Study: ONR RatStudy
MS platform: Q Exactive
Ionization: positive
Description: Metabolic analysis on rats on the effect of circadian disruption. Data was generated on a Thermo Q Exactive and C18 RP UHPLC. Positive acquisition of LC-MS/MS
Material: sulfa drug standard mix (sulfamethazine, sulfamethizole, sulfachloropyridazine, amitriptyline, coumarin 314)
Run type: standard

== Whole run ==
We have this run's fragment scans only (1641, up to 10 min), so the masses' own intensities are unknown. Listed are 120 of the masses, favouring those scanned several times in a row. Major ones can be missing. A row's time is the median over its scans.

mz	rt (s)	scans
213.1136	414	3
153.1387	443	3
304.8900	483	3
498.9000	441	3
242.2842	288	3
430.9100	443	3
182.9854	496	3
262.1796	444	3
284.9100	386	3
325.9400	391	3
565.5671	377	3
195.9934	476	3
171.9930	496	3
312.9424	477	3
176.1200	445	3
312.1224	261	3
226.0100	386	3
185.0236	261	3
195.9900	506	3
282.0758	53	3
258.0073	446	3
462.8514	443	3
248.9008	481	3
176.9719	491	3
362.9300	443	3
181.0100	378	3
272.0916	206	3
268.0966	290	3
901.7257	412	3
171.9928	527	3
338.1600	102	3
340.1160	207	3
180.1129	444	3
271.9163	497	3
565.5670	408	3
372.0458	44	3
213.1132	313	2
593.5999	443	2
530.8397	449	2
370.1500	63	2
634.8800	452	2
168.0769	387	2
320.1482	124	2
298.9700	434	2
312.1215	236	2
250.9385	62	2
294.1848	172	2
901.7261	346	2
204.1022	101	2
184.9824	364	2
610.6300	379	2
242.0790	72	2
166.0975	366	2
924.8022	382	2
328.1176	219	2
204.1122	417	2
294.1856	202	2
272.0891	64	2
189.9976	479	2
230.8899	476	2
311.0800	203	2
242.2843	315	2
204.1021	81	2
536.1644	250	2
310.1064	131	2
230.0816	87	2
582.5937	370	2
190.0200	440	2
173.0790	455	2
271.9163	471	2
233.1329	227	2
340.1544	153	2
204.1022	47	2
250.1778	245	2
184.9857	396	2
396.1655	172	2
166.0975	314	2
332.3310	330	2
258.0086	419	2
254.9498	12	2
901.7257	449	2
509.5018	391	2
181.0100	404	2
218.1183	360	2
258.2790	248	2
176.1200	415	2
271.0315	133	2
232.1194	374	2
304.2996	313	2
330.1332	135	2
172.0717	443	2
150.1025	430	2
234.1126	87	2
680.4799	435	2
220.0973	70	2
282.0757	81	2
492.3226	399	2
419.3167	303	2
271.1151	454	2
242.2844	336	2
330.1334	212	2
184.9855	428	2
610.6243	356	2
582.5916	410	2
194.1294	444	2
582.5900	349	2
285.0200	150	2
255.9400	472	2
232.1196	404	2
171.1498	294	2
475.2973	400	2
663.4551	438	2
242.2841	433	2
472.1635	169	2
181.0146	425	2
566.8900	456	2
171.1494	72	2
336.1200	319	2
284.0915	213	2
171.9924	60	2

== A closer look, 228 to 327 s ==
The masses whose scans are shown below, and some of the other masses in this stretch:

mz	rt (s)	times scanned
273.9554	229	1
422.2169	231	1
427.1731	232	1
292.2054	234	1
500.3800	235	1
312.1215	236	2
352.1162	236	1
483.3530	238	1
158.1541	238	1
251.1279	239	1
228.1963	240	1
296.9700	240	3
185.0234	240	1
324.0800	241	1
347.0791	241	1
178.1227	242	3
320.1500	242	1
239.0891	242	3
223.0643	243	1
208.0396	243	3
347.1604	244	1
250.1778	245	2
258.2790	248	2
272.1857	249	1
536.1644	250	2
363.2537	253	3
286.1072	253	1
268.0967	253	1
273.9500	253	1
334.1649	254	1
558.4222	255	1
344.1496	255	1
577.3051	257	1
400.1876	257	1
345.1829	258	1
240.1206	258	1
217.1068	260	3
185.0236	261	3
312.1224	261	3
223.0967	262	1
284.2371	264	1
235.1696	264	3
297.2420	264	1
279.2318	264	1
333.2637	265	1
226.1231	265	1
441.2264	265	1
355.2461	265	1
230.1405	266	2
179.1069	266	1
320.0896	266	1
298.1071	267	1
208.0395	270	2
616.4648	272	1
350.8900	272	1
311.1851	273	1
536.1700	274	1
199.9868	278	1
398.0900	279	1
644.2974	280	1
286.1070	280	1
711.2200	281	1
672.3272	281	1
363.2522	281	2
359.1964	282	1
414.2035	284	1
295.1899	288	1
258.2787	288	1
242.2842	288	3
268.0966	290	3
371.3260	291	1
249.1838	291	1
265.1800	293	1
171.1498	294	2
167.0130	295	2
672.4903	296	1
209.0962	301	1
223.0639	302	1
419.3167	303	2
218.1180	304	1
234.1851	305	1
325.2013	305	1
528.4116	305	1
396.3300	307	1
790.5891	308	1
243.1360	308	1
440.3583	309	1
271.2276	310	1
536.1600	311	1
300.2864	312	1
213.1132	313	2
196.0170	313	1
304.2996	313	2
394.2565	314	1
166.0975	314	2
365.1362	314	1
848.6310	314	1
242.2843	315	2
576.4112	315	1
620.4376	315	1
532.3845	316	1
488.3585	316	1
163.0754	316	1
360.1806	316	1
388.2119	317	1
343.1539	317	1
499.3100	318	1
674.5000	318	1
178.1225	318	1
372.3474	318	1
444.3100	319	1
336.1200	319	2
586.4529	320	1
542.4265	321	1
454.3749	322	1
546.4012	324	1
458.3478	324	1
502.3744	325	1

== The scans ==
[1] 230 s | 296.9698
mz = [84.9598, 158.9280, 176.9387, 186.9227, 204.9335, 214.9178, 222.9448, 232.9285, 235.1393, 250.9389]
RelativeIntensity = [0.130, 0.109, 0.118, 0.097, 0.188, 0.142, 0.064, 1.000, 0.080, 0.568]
Reads as inorganic or metal-containing ion.

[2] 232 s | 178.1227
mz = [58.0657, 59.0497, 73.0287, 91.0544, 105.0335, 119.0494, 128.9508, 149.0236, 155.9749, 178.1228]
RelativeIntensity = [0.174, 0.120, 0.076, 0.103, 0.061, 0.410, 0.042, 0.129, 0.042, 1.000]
Tentatively trimethyl(phenacyl)azanium, C[N+](C)(C)CC(=O)c1ccccc1 (C11H16NO, [M]+).
Ranked candidates for C11H16NO [M]+: trimethyl(phenacyl)azanium, C[N+](C)(C)CC(=O)c1ccccc1 (62%); other (38%)
Assigned peaks: 58.0657 C3H8N+; 59.0497 C3H7O+; 91.0544 C7H7+; 105.0335 C7H5O+; 119.0494 C8H7O+; 178.1228 precursor

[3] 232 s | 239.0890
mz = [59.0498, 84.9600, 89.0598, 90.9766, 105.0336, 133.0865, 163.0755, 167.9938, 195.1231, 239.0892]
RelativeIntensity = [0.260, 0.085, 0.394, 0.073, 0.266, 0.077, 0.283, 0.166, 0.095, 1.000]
Tentatively Lactone G (AA-DEG), O=C1CCCCC(=O)OCCOCCO1 (C10H16O5, [M+Na]+). This ion alone may not settle the call.
Assigned peaks: 59.0498 C3H7O+; 89.0598 C4H9O2+; 105.0336 C7H5O+; 133.0865 C6H13O3+; 163.0755 C10H11O2+; 239.0892 precursor

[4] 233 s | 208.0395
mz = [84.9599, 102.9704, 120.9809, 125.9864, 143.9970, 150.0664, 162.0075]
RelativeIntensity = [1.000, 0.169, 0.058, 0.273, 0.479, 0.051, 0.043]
Likely calcium adduct ion: CaC7H10N3O2+.

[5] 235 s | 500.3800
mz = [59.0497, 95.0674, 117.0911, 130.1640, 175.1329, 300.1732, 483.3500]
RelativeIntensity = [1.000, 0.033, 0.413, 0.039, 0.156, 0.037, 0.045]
[M+NH4]+ of C24H50O9, probably PPG (8), CC(O)COC(C)COC(C)COC(C)COC(C)COC(C)COC(C)COC(C)CO. Class: Organooxygen compounds.
Ranked candidates for C24H50O9 [M+NH4]+: PPG (8), CC(O)COC(C)COC(C)COC(C)COC(C)COC(C)COC(C)COC(C)CO (71%); CC(O)COC(C)COC(C)COC(C)COCC(C)OCC(C)OCC(C)OCC(C)O (6%); other (23%)
Assigned peaks: 59.0497 C3H7O+; 117.0911 C6H13O2+; 175.1329 C9H19O3+; 483.3500 C24H51O9+

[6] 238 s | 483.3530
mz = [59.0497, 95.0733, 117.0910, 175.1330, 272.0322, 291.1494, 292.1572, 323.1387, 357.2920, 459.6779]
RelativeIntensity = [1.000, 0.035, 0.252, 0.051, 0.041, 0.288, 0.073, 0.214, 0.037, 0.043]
Comes out with scan 5, and the two masses fit one molecule, C24H50O9, as [M+NH4]+ there and [M+H]+ here. Tentatively PPG (8), CC(O)COC(C)COC(C)COC(C)COC(C)COC(C)COC(C)COC(C)CO (C24H50O9, [M+H]+). Class: Organooxygen compounds.
Ranked candidates for C24H50O9 [M+H]+: PPG (8), CC(O)COC(C)COC(C)COC(C)COC(C)COC(C)COC(C)COC(C)CO (70%); CC(O)COCC(C)OC(C)(C)OC(C)COCC(C)OC(C)(C)OC(C)COCC(C)O (5%); CC(O)COC(C)COC(C)COC(C)COCC(C)OCC(C)OCC(C)OCC(C)O (3%); other (22%)
Assigned peaks: 59.0497 C3H7O+; 117.0910 C6H13O2+; 175.1330 C9H19O3+

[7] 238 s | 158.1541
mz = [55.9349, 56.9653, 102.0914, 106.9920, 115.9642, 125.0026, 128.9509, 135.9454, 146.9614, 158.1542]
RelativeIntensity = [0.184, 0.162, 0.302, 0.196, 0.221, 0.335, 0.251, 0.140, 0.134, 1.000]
Ion C9H20NO+, likely [M+H]+ of C9H19NO; structure open. Much of the strong signal is not assigned to this ion.

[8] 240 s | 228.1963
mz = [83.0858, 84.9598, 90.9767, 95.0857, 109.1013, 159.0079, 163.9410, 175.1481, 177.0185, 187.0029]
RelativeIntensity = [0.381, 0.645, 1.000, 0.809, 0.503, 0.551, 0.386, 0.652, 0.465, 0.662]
Ion formula C13H26NO2+; adduct and structure open. This scan alone may not settle the call. Much of the strong signal is not assigned to this ion.

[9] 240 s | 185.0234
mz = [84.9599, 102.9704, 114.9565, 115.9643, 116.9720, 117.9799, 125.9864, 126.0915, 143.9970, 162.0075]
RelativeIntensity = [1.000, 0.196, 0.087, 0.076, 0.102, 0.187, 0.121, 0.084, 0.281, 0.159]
Reads as inorganic or metal-containing ion.

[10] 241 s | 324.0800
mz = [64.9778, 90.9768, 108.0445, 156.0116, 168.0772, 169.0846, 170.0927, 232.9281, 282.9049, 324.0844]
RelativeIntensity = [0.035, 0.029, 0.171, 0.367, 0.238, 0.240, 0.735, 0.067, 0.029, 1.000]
Tentative formulas, best first: C17H14N3O2S+ 0.50. If right, neutral C17H13N3O2S, [M+H]+. Assuming C17H14N3O2S+: fragment formulas: 156.0116 C6H6NO2S+, 108.0445 C6H6NO+.

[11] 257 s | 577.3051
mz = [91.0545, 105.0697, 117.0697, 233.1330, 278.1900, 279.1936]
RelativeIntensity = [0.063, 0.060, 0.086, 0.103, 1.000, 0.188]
Small ions: 117.0697 C9H9+, 105.0697 C8H9+, 91.0545 C7H7+.

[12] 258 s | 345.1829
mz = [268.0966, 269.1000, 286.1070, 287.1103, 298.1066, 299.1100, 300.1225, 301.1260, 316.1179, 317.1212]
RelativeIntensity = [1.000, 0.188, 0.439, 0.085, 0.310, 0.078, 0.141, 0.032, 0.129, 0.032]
Best ion formula, uncertain: C19H25N2O4+.
Ranked candidates for C19H21NO4 [M+NH4]+: CC(C)OC(=O)c1cc2cc3c4c(c2oc1=O)CCCN4CCC3 (43%); other (57%)
Assigned peaks: 268.0966 C16H14NO3+; 286.1070 C16H16NO4+; 300.1225 C17H18NO4+

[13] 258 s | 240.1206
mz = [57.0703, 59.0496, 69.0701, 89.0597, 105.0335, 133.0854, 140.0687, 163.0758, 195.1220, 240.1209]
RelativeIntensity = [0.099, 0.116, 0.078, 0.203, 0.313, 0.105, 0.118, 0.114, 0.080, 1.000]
Small ions: 89.0597 C4H9O2+, 69.0701 C5H9+, 59.0496 C3H7O+, 57.0703 C4H9+.

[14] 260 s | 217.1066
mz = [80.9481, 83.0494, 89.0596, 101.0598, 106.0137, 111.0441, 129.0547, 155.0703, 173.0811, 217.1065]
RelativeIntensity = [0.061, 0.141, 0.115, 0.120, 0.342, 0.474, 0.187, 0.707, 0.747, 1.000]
Tentatively Lactone G (AA-DEG), O=C1CCCCC(=O)OCCOCCO1 or a related isomer (C10H16O5, [M+H]+).
Ranked candidates for C10H16O5 [M+H]+: Lactone G (AA-DEG), O=C1CCCCC(=O)OCCOCCO1 (48%); other (52%)
Assigned peaks: 83.0494 C5H7O+; 89.0596 C4H9O2+; 101.0598 C5H9O2+; 111.0441 C6H7O2+; 129.0547 C6H9O3+; 155.0703 C8H11O3+; 173.0811 C8H13O4+; 217.1065 precursor

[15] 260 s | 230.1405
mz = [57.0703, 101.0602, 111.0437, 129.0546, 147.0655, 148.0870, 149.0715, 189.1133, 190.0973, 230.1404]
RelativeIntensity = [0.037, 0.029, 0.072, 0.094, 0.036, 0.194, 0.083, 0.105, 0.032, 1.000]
Best ion formula, uncertain: C12H16N5+.

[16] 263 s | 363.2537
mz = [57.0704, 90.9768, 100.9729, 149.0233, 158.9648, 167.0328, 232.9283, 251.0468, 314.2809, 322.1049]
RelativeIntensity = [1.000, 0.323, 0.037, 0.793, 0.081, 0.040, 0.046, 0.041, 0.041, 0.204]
Best ion formula, uncertain: C22H35O4+. This scan alone may not settle the call.
Ranked candidates for C22H34O4 [M+H]+: Diisoheptyl phthalate, CC(C)CCCCOC(=O)c1ccccc1C(=O)OCCCCC(C)C (15%); Diheptyl phthalate, CCCCCCCOC(=O)c1ccccc1C(=O)OCCCCCCC (11%); other (74%)
Assigned peaks: 57.0704 C4H9+; 149.0233 C8H5O3+; 167.0328 C8H7O4+

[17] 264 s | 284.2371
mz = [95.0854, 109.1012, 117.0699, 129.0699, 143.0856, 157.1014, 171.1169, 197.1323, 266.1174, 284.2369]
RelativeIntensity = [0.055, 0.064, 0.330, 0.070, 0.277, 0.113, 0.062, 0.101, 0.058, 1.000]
Ion C20H30N+, likely [M+H]+ of C20H29N; structure open.
Ranked candidates for C20H29N [M+H]+: CN(C)CCC=C1c2ccccc2CCC2CCCCC12 (28%); other (72%)
Assigned peaks: 95.0854 C7H11+; 109.1012 C8H13+; 117.0699 C9H9+; 129.0699 C10H9+; 143.0856 C11H11+; 157.1014 C12H13+; 171.1169 C13H15+; 197.1323 C15H17+; 284.2369 precursor

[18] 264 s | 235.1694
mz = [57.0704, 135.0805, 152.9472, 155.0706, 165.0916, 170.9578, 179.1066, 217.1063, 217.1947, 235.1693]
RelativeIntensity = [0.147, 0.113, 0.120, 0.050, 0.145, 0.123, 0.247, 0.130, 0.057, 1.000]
[M+H]+ of C15H22O2, probably 3,5-Ditert-butyl-4-hydroxybenzaldehyde, CC(C)(C)c1cc(C=O)cc(C(C)(C)C)c1O.
Ranked candidates for C15H22O2 [M+H]+: 3,5-Ditert-butyl-4-hydroxybenzaldehyde, CC(C)(C)c1cc(C=O)cc(C(C)(C)C)c1O (74%); 3,5-Di-tert-butylsalicylaldehyde, CC(C)(C)c1cc(C=O)c(O)c(C(C)(C)C)c1 (10%); other (16%)
Assigned peaks: 57.0704 C4H9+; 135.0805 C9H11O+; 165.0916 C10H13O2+; 179.1066 C11H15O2+; 235.1693 precursor

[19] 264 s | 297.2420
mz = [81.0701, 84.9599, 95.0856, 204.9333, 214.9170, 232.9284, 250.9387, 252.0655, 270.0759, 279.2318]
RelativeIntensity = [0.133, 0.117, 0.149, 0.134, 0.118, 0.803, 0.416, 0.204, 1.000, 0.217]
Ion formula C18H33O3+; adduct and structure open. Much of the strong signal is not assigned to this ion.

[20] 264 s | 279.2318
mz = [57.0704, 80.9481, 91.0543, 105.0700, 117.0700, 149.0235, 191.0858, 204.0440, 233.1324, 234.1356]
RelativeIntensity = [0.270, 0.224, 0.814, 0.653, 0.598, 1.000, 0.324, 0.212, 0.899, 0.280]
Small ions: 105.0700 C8H9+, 91.0543 C7H7+, 57.0704 C4H9+.

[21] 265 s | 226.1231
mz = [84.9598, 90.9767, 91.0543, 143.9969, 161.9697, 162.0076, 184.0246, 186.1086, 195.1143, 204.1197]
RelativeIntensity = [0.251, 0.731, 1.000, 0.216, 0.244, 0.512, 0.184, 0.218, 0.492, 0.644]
Ion formula C15H16NO+; adduct and structure open. Much of the strong signal is not assigned to this ion.

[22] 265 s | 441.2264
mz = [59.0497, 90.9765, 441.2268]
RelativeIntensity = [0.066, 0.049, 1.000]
Tentatively CC(C)OCC(O)COc1ccc(C(C)(C)c2ccc(OCC(O)CO)cc2)cc1 or a related isomer (C24H34O6, [M+Na]+). Class: Benzene and substituted derivatives. This ion alone may not settle the call.
Assigned peaks: 59.0497 C3H7O+; 441.2268 precursor

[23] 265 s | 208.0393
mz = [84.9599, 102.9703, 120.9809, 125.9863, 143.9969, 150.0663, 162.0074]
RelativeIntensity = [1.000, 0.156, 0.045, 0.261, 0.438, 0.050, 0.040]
Likely calcium adduct ion: CaC7H10N3O2+.

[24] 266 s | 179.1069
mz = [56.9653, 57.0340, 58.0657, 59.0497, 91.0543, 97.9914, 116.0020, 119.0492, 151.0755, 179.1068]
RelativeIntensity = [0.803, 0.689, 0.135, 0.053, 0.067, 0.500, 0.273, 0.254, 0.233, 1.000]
Ion formula C11H15O2+; adduct and structure open. Possibly formed in the source.

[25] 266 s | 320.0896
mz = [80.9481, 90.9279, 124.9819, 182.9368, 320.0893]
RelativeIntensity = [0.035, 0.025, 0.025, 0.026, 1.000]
Best ion formula, uncertain: C17H15NNaO4+. This ion alone may not settle the call.

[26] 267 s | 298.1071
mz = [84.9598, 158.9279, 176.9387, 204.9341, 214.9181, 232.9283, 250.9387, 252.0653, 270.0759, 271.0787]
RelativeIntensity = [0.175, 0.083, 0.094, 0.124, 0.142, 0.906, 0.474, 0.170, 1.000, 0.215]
Ion C17H16NO4+, likely [M+H]+ of C17H15NO4; structure open. Much of the strong signal is not assigned to this ion.

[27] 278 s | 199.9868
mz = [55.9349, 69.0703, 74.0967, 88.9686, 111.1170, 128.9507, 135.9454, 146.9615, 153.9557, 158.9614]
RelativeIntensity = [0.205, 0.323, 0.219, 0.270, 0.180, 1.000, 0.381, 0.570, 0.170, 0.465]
Reads as inorganic or metal-containing ion.

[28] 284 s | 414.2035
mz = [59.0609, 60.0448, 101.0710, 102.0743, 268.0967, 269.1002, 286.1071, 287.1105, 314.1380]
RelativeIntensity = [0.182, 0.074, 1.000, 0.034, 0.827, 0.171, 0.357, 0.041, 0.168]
Tentative formulas, best first: C22H28N3O5+ 0.65. If right, neutral C22H27N3O5, [M+H]+. Assuming C22H28N3O5+: assigned ions: 314.1380 C18H20NO4+, 286.1071 C16H16NO4+, 268.0967 C16H14NO3+, 101.0710 C4H9N2O+, 60.0448 C2H6NO+, 59.0609 C2H7N2+.

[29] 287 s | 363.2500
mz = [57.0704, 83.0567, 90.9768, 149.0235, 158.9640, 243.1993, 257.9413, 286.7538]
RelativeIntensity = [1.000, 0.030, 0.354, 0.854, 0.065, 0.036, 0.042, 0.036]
Tentatively Diheptyl phthalate, CCCCCCCOC(=O)c1ccccc1C(=O)OCCCCCCC or a related isomer (C22H34O4, [M+H]+). Class: Benzene and substituted derivatives.
Assigned peaks: 57.0704 C4H9+; 149.0235 C8H5O3+

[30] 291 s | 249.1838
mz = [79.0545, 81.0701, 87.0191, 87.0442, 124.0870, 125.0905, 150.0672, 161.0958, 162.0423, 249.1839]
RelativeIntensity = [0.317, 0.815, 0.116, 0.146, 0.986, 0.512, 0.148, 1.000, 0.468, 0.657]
Best ion formula, uncertain: C16H25O2+. This spectrum alone may not be enough to confirm it.
Assigned peaks: 79.0545 C6H7+; 81.0701 C6H9+; 87.0442 C4H7O2+; 150.0672 C9H10O2+•; 161.0958 C11H13O+; 249.1839 precursor

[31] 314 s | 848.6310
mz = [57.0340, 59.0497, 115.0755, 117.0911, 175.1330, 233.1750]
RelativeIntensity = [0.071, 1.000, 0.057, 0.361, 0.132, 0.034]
[M+NH4]+ of C42H86O15, probably CC(O)COC(C)COC(C)COC(C)COC(C)COC(C)COC(C)COC(C)COC(C)COC(C)COC(C)COC(C)COC(C)COC(C)CO. Class: Organooxygen compounds.
Ranked candidates for C42H86O15 [M+NH4]+: CC(O)COC(C)COC(C)COC(C)COC(C)COC(C)COC(C)COC(C)COC(C)COC(C)COC(C)COC(C)COC(C)COC(C)CO (78%); other (22%)
Assigned peaks: 57.0340 C3H5O+; 59.0497 C3H7O+; 115.0755 C6H11O2+; 117.0911 C6H13O2+; 175.1330 C9H19O3+

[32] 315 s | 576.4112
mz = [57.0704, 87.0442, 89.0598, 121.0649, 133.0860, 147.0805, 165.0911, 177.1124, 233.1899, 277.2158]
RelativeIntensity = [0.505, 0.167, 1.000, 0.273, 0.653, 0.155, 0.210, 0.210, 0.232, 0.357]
Tentatively Anapoe-X-114, CC(C)(C)CC(C)(C)c1ccc(OCCOCCOCCOCCOCCOCCOCCOCCO)cc1 (C30H54O9, [M+NH4]+).
Ranked candidates for C30H54O9 [M+NH4]+: Anapoe-X-114, CC(C)(C)CC(C)(C)c1ccc(OCCOCCOCCOCCOCCOCCOCCOCCO)cc1 (54%); CCCCCCCCc1ccc(OCCOCCOCCOCCOCCOCCOCCOCCO)cc1 (11%); other (35%)
Assigned peaks: 57.0704 C4H9+; 87.0442 C4H7O2+; 89.0598 C4H9O2+; 121.0649 C8H9O+; 133.0860 C6H13O3+; 147.0805 C10H11O+; 165.0911 C10H13O2+; 177.1124 C8H17O4+; 233.1899 C16H25O+; 277.2158 C18H29O2+

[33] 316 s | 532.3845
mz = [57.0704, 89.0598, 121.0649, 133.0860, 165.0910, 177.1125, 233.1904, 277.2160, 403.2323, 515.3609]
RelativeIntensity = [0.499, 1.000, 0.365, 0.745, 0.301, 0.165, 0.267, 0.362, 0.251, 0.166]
[M+NH4]+ of C28H50O8, probably CC(C)(C)CC(C)(C)c1ccc(OCCOCCOCCOCCOCCOCCOCCO)cc1. Class: Benzene and substituted derivatives.
Ranked candidates for C28H50O8 [M+NH4]+: CC(C)(C)CC(C)(C)c1ccc(OCCOCCOCCOCCOCCOCCOCCO)cc1 (77%); other (23%)
Assigned peaks: 57.0704 C4H9+; 121.0649 C8H9O+; 165.0910 C10H13O2+; 233.1904 C16H25O+; 277.2160 C18H29O2+; 403.2323 C20H35O8+; 515.3609 C28H51O8+

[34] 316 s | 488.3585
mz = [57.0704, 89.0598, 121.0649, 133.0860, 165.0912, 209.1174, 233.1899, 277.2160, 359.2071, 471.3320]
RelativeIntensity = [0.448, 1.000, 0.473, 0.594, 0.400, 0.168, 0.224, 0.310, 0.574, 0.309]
[M+NH4]+ of C26H46O7, probably CC(C)(C)CC(C)(C)c1ccc(OCCOCCOCCOCCOCCOCCO)cc1. Class: Benzene and substituted derivatives.
Ranked candidates for C26H46O7 [M+NH4]+: CC(C)(C)CC(C)(C)c1ccc(OCCOCCOCCOCCOCCOCCO)cc1 (77%); other (23%)
Assigned peaks: 57.0704 C4H9+; 121.0649 C8H9O+; 165.0912 C10H13O2+; 209.1174 C12H17O3+; 233.1899 C16H25O+; 359.2071 C18H31O7+; 471.3320 C26H47O7+

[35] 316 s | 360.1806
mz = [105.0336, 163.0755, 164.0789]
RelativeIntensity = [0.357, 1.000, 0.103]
Tentatively Di(propylene glycol) dibenzoate, CC(COCC(C)OC(=O)c1ccccc1)OC(=O)c1ccccc1 (C20H22O5, [M+NH4]+). Class: Benzene and substituted derivatives.
Ranked candidates for C20H22O5 [M+NH4]+: Di(propylene glycol) dibenzoate, CC(COCC(C)OC(=O)c1ccccc1)OC(=O)c1ccccc1 (63%); 2-(2-benzoyloxypropoxy)propyl benzoate, CC(COC(=O)c1ccccc1)OCC(C)OC(=O)c1ccccc1 (14%); 2-(1-benzoyloxypropan-2-yloxy)propyl benzoate, CC(COC(=O)c1ccccc1)OC(C)COC(=O)c1ccccc1 (6%); 3-(3-benzoyloxypropoxy)propyl benzoate, O=C(OCCCOCCCOC(=O)c1ccccc1)c1ccccc1 (4%); other (13%)
Assigned peaks: 105.0336 C7H5O+; 163.0755 C10H11O2+

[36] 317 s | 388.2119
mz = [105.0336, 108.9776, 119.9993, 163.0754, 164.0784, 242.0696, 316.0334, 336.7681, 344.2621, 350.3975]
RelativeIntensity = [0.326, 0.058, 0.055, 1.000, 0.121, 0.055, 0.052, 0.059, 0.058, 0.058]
Best ion formula, uncertain: C22H30NO5+. This scan alone may not settle the call.
Assigned peaks: 105.0336 C7H5O+; 163.0754 C10H11O2+

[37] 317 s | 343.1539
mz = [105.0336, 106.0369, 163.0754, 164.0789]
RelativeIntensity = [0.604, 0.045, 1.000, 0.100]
Elutes with scan 35, and together they fit one molecule, C20H22O5, as [M+NH4]+ there and [M+H]+ here. Tentatively Di(propylene glycol) dibenzoate, CC(COCC(C)OC(=O)c1ccccc1)OC(=O)c1ccccc1 (C20H22O5, [M+H]+). Class: Benzene and substituted derivatives.
Ranked candidates for C20H22O5 [M+H]+: Di(propylene glycol) dibenzoate, CC(COCC(C)OC(=O)c1ccccc1)OC(=O)c1ccccc1 (61%); 2-(2-benzoyloxypropoxy)propyl benzoate, CC(COC(=O)c1ccccc1)OCC(C)OC(=O)c1ccccc1 (11%); 3-(3-benzoyloxypropoxy)propyl benzoate, O=C(OCCCOCCCOC(=O)c1ccccc1)c1ccccc1 (10%); 2-(1-benzoyloxypropan-2-yloxy)propyl benzoate, CC(COC(=O)c1ccccc1)OC(C)COC(=O)c1ccccc1 (9%); other (9%)
Assigned peaks: 105.0336 C7H5O+; 163.0754 C10H11O2+

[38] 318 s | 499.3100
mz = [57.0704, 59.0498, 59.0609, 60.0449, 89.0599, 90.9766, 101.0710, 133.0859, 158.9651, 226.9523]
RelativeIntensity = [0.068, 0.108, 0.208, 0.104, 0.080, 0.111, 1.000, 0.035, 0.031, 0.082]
Small ions: 101.0710 C4H9N2O+, 89.0599 C4H9O2+, 60.0449 C2H6NO+, 59.0609 C2H7N2+, 59.0498 C3H7O+, 57.0704 C4H9+.

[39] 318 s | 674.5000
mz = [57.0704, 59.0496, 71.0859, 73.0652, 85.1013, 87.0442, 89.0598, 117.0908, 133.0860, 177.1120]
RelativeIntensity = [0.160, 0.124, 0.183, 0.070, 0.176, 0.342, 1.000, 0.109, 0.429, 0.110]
Tentatively CCCCCCCCCCCOCCOCCOCCOCCOCCOCCOCCOCCOCCOCCOCCO or a related isomer (C33H68O12, [M+NH4]+). Class: Organooxygen compounds.
Assigned peaks: 57.0704 C4H9+; 59.0496 C3H7O+; 71.0859 C5H11+; 73.0652 C4H9O+; 85.1013 C6H13+; 87.0442 C4H7O2+; 89.0598 C4H9O2+; 117.0908 C6H13O2+; 133.0860 C6H13O3+; 177.1120 C8H17O4+

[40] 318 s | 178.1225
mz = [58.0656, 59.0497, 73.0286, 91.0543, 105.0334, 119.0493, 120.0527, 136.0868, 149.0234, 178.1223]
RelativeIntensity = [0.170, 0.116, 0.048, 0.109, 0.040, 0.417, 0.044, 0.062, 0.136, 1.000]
Tentatively trimethyl(phenacyl)azanium, C[N+](C)(C)CC(=O)c1ccccc1 (C11H16NO, [M]+).
Ranked candidates for C11H16NO [M]+: trimethyl(phenacyl)azanium, C[N+](C)(C)CC(=O)c1ccccc1 (58%); other (42%)
Assigned peaks: 58.0656 C3H8N+; 59.0497 C3H7O+; 91.0543 C7H7+; 105.0334 C7H5O+; 119.0493 C8H7O+; 178.1223 precursor

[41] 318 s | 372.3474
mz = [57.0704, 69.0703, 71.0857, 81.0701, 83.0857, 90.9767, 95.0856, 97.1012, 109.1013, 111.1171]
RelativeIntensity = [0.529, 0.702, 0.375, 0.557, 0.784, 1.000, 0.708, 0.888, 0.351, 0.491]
Ion formula C22H46NO3+; adduct and structure open.
Assigned peaks: 57.0704 C4H9+; 69.0703 C5H9+; 71.0857 C5H11+; 81.0701 C6H9+; 83.0857 C6H11+; 95.0856 C7H11+; 97.1012 C7H13+; 109.1013 C8H13+; 111.1171 C8H15+

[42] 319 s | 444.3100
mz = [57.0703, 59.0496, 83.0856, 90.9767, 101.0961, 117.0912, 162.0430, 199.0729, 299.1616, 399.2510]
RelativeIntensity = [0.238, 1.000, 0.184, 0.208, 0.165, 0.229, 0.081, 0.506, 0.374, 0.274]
Ion C20H47NO7P+, likely [M+NH4]+ of C20H43O7P; structure open.
Assigned peaks: 57.0703 C4H9+; 59.0496 C3H7O+; 83.0856 C6H11+; 101.0961 C6H13O+; 117.0912 C6H13O2+; 199.0729 C6H16O5P+; 299.1616 C12H28O6P+; 399.2510 C18H40O7P+

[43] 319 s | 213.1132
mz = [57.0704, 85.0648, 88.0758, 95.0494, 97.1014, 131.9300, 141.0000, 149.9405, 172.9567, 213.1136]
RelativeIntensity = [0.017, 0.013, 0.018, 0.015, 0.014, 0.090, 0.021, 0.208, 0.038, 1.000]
Reads as inorganic or metal-containing ion. This scan alone may not settle the call.

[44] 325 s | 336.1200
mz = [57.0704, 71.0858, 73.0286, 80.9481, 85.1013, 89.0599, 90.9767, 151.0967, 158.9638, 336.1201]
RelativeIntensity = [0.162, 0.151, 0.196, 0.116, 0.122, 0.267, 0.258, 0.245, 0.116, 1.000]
[M+Na]+ of C18H19NO4, probably Coumarin 314, CCOC(=O)c1cc2cc3c4c(c2oc1=O)CCCN4CCC3.
Ranked candidates for C18H19NO4 [M+Na]+: Coumarin 314, CCOC(=O)c1cc2cc3c4c(c2oc1=O)CCCN4CCC3 (72%); other (28%)
Assigned peaks: 57.0704 C4H9+; 71.0858 C5H11+; 73.0286 C3H5O2+; 85.1013 C6H13+; 336.1201 precursor

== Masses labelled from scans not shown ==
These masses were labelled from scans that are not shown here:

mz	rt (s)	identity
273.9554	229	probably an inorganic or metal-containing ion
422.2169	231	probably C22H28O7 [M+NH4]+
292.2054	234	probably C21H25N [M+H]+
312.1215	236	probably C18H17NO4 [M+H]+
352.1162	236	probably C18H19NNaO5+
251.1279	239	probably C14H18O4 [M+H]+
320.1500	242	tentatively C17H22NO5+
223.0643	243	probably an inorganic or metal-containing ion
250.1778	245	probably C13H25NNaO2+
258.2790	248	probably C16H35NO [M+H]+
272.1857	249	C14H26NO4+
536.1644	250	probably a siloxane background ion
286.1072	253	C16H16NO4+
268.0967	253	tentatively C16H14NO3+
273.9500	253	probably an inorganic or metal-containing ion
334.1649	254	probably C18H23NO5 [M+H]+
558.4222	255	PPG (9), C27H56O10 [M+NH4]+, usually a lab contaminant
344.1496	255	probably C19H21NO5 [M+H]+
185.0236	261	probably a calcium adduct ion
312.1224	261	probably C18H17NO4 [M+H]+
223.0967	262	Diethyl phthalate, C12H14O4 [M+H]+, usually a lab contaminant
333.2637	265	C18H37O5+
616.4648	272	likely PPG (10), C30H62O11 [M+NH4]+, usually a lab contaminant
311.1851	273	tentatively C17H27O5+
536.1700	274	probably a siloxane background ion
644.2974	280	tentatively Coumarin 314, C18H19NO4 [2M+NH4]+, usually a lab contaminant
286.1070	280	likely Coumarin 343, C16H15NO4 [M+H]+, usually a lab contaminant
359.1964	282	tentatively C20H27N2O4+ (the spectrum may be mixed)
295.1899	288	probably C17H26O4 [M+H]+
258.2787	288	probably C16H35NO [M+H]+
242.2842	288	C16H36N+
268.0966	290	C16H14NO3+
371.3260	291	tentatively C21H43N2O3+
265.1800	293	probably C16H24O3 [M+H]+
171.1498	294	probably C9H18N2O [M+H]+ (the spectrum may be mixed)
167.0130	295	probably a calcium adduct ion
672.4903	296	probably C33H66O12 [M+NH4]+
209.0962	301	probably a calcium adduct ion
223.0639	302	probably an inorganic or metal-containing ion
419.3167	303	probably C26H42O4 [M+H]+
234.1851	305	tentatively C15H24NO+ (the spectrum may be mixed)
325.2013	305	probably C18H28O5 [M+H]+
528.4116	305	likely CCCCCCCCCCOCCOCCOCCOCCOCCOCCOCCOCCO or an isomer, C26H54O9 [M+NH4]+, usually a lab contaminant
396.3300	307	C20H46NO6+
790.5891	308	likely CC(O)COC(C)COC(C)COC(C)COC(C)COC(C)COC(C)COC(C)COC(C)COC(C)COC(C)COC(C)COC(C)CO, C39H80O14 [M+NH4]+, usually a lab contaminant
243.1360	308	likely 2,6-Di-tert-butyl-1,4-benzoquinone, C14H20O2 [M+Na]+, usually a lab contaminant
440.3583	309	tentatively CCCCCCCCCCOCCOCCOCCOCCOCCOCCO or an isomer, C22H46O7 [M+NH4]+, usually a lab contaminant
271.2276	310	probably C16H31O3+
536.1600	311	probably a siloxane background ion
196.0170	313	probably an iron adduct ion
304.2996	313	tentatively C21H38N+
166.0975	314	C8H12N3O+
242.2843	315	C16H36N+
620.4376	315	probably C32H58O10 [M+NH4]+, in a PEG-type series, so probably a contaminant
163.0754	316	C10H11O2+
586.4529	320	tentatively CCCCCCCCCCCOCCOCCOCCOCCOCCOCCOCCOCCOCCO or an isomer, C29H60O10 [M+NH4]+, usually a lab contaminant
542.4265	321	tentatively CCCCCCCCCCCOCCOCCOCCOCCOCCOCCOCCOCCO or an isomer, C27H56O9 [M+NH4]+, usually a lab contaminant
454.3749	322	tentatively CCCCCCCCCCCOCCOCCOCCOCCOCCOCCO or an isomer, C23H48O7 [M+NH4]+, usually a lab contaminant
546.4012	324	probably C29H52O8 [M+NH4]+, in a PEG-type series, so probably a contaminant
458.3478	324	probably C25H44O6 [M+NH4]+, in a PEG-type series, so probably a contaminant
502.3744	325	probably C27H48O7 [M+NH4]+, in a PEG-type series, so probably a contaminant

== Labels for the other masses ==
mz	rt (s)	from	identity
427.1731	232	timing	probably [M+Na]+ of the molecule that gives 422.2169 (C22H28O7)
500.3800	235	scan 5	likely PPG (8), C24H50O9 [M+NH4]+, usually a lab contaminant
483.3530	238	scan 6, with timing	probably [M+H]+ of the molecule that gives 500.3800 (likely PPG (8)), usually a lab contaminant
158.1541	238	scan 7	probably C9H19NO [M+H]+ (the spectrum may be mixed)
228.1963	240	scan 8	probably C13H26NO2+ (the spectrum may be mixed)
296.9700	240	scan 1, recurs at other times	probably an inorganic or metal-containing ion (perhaps background, or a peak's tail)
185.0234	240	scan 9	probably an inorganic or metal-containing ion
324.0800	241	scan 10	unknown
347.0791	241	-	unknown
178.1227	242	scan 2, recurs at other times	tentatively trimethyl(phenacyl)azanium, C11H16NO [M]+ (perhaps background, or a peak's tail)
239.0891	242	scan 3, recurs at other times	tentatively Lactone G (AA-DEG), C10H16O5 [M+Na]+, usually a lab contaminant (perhaps background, or a peak's tail)
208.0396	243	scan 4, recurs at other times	probably a calcium adduct ion (perhaps background, or a peak's tail)
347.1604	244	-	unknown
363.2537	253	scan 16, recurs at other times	tentatively C22H35O4+ (perhaps background, or a peak's tail)
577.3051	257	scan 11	unknown
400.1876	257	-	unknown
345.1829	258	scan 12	tentatively C19H25N2O4+
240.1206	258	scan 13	unknown
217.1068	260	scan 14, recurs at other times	tentatively Lactone G (AA-DEG) or an isomer, C10H16O5 [M+H]+, usually a lab contaminant (perhaps background, or a peak's tail)
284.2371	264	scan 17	probably C20H29N [M+H]+
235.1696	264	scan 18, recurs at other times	likely 3,5-Ditert-butyl-4-hydroxybenzaldehyde, C15H22O2 [M+H]+, usually a lab contaminant (perhaps background, or a peak's tail)
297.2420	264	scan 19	probably C18H33O3+ (the spectrum may be mixed)
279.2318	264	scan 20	unknown
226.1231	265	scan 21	probably C15H16NO+ (the spectrum may be mixed)
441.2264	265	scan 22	tentatively CC(C)OCC(O)COc1ccc(C(C)(C)c2ccc(OCC(O)CO)cc2)cc1 or an isomer, C24H34O6 [M+Na]+, usually a lab contaminant
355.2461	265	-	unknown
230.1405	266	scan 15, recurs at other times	tentatively C12H16N5+ (perhaps background, or a peak's tail)
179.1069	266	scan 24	probably C11H15O2+
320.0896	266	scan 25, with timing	probably [M+Na]+ of the molecule that gives 298.1071 (C17H15NO4)
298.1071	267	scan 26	probably C17H15NO4 [M+H]+ (the spectrum may be mixed)
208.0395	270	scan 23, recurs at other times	probably a calcium adduct ion (perhaps background, or a peak's tail)
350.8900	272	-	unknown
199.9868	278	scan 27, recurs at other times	probably an inorganic or metal-containing ion (perhaps background, or a peak's tail)
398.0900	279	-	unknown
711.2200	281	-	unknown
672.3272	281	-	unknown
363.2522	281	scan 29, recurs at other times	tentatively Diheptyl phthalate or an isomer, C22H34O4 [M+H]+, usually a lab contaminant (perhaps background, or a peak's tail)
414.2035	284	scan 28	unknown
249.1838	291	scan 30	tentatively C16H25O2+
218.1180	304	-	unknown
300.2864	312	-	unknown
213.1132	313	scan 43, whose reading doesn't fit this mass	unknown
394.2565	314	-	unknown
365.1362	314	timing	probably [M+Na]+ of the molecule that gives 343.1539 (tentatively Di(propylene glycol) dibenzoate), usually a lab contaminant
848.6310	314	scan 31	likely CC(O)COC(C)COC(C)COC(C)COC(C)COC(C)COC(C)COC(C)COC(C)COC(C)COC(C)COC(C)COC(C)COC(C)CO, C42H86O15 [M+NH4]+, usually a lab contaminant
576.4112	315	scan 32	tentatively Anapoe-X-114, C30H54O9 [M+NH4]+, usually a lab contaminant
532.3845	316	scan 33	likely CC(C)(C)CC(C)(C)c1ccc(OCCOCCOCCOCCOCCOCCOCCO)cc1, C28H50O8 [M+NH4]+, usually a lab contaminant
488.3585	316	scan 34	likely CC(C)(C)CC(C)(C)c1ccc(OCCOCCOCCOCCOCCOCCO)cc1, C26H46O7 [M+NH4]+, usually a lab contaminant
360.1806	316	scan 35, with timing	probably [M+NH4]+ of the molecule that gives 343.1539 (tentatively Di(propylene glycol) dibenzoate), usually a lab contaminant
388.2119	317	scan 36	tentatively C22H30NO5+
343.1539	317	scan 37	tentatively Di(propylene glycol) dibenzoate, C20H22O5 [M+H]+, usually a lab contaminant
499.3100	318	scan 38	unknown
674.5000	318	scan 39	tentatively CCCCCCCCCCCOCCOCCOCCOCCOCCOCCOCCOCCOCCOCCOCCO or an isomer, C33H68O12 [M+NH4]+, usually a lab contaminant
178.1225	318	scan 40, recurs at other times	tentatively trimethyl(phenacyl)azanium, C11H16NO [M]+ (perhaps background, or a peak's tail)
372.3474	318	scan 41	C22H46NO3+
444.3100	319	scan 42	probably C20H43O7P [M+NH4]+
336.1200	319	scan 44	likely Coumarin 314, C18H19NO4 [M+Na]+, usually a lab contaminant

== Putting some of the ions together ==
- At 231 s, 2 masses probably come from one molecule, C22H28O7: 422.2169 [M+NH4]+ and 427.1731 [M+Na]+.
- At 235 s, 2 masses probably come from one molecule, likely PPG (8) (C24H50O9), usually a lab contaminant: 500.3800 [M+NH4]+ and 483.3530 [M+H]+.
- At 267 s, 2 masses probably come from one molecule, C17H15NO4: 298.1071 [M+H]+ and 320.0896 [M+Na]+.
- At 317 s, 3 masses probably come from one molecule, tentatively Di(propylene glycol) dibenzoate (C20H22O5), usually a lab contaminant: 343.1539 [M+H]+, 365.1362 [M+Na]+ and 360.1806 [M+NH4]+.